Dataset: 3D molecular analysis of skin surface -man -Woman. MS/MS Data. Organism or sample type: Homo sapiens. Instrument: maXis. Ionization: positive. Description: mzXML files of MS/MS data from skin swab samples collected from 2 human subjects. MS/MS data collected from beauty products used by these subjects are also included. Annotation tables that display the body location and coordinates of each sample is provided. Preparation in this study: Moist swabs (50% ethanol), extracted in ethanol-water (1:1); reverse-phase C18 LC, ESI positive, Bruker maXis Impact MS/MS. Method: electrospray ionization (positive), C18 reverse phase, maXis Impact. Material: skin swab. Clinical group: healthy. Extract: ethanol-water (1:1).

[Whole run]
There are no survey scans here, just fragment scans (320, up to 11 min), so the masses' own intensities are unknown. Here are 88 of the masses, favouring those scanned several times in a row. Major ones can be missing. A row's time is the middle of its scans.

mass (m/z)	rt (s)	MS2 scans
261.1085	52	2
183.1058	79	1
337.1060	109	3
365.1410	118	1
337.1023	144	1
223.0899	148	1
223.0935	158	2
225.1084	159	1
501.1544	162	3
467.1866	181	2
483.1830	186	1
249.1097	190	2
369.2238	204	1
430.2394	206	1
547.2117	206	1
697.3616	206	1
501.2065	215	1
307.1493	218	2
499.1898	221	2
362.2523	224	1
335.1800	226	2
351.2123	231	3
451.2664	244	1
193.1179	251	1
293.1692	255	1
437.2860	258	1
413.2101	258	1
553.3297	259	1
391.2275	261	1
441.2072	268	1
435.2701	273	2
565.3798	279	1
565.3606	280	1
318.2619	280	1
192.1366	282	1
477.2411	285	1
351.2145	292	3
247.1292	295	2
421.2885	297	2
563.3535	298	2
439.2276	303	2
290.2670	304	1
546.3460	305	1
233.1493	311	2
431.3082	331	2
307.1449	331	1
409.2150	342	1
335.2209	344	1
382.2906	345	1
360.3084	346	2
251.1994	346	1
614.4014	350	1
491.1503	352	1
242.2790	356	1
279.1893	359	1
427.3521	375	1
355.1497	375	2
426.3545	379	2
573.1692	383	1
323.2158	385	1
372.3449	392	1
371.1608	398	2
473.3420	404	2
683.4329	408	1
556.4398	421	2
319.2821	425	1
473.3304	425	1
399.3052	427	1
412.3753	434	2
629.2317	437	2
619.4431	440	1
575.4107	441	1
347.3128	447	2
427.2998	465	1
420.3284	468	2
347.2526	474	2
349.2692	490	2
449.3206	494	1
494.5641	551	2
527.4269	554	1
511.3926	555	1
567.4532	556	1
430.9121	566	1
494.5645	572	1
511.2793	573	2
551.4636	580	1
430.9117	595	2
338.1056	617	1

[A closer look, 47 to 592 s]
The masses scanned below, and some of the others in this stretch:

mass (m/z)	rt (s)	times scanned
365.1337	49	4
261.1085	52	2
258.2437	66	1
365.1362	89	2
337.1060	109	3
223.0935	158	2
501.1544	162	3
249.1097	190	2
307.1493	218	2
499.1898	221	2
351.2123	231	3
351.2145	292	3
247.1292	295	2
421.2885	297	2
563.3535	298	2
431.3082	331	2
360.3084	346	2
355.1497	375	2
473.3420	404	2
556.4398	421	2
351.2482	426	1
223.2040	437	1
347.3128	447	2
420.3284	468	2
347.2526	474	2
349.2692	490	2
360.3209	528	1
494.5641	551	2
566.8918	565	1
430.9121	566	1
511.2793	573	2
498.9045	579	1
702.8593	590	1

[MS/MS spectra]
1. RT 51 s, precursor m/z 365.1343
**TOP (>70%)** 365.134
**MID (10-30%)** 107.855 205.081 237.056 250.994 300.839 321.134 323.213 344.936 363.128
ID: Ion formula probably C20H22NaO5+. Another ion of the same compound would help confirm this.

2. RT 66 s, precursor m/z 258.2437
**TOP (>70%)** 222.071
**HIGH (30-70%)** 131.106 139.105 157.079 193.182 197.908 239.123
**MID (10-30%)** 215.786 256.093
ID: Ion formula probably C15H32NO2+. Much of the strong signal is not assigned to this ion.

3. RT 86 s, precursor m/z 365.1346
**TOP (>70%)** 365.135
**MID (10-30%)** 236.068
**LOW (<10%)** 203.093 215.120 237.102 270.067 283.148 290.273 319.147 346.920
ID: Ion formula C20H22NaO5+; adduct and structure open. Another ion of the same compound would help confirm this.

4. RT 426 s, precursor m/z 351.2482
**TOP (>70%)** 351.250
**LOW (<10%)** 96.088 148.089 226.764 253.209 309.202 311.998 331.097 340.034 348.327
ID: Ion formula probably C19H36NaO4+. Another ion of the same compound would help confirm this.

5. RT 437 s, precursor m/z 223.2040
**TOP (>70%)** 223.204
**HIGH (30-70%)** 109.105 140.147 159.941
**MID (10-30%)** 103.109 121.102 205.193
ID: Ion formula C15H27O+; adduct and structure open. This scan alone may not settle the call.

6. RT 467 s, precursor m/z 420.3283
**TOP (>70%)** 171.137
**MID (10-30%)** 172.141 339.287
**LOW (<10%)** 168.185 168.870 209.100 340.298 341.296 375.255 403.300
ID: Tentatively Triethylene glycol bis(2-ethylhexanoate), CCCCC(CC)C(=O)OCCOCCOCCOC(=O)C(CC)CCCC (C22H42O6, [M+NH4]+). This scan alone may not settle the call. Confidence 0.51.
Peak formulas, by exact mass:
- 171.137 = C10H19O2+
- 339.287 = C21H39O3+
Structure candidates for C22H42O6 [M+NH4]+, most likely first:
- 51% Triethylene glycol bis(2-ethylhexanoate), CCCCC(CC)C(=O)OCCOCCOCCOC(=O)C(CC)CCCC
- 49% none of these

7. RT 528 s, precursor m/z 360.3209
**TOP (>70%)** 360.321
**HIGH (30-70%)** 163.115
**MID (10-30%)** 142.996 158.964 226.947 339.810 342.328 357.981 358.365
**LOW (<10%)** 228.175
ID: Ion formula probably C22H43NNaO+. Another ion of the same compound would help confirm this. Much of the strong signal is not assigned to this ion.

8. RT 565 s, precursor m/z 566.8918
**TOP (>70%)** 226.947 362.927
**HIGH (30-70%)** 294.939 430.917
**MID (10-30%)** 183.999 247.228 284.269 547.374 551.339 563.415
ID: Reads as salt cluster ion. This scan alone may not settle the call. Confidence 0.68.

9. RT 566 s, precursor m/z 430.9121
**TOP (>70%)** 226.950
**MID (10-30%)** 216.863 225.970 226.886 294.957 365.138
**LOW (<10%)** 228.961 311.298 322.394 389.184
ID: Reads as salt cluster ion. This scan alone may not settle the call. Confidence 0.69.

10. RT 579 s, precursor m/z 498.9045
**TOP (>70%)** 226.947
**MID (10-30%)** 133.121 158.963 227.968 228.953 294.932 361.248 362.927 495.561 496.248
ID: Reads as salt cluster ion. Confidence 0.65.

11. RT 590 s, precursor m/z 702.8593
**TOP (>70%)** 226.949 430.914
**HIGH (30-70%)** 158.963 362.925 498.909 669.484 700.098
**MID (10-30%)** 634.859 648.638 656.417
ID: Reads as salt cluster ion. This scan alone may not settle the call. Confidence 0.80.

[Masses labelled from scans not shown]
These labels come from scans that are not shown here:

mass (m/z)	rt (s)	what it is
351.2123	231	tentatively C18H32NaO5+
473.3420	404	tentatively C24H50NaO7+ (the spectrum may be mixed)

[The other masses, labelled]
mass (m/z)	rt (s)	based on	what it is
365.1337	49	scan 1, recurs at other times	tentatively C20H22NaO5+ (perhaps background, or a peak's tail)
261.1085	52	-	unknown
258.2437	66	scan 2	tentatively C15H32NO2+ (the spectrum may be mixed)
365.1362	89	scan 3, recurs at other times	probably C20H22NaO5+ (perhaps background, or a peak's tail)
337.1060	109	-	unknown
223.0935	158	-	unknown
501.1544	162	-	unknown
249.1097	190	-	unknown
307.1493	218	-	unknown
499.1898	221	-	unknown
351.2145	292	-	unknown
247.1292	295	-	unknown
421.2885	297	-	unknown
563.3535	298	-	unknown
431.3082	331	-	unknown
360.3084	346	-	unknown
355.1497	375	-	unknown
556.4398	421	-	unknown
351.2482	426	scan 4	tentatively C19H36NaO4+
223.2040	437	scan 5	probably C15H27O+
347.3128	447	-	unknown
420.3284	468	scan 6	tentatively Triethylene glycol bis(2-ethylhexanoate), C22H42O6 [M+NH4]+, usually a lab contaminant
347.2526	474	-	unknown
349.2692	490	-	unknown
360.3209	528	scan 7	tentatively C22H43NNaO+ (the spectrum may be mixed)
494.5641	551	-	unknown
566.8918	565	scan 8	probably a salt cluster ion
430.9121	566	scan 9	probably a salt cluster ion
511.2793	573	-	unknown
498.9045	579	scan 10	probably a salt cluster ion
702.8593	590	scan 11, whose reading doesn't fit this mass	unknown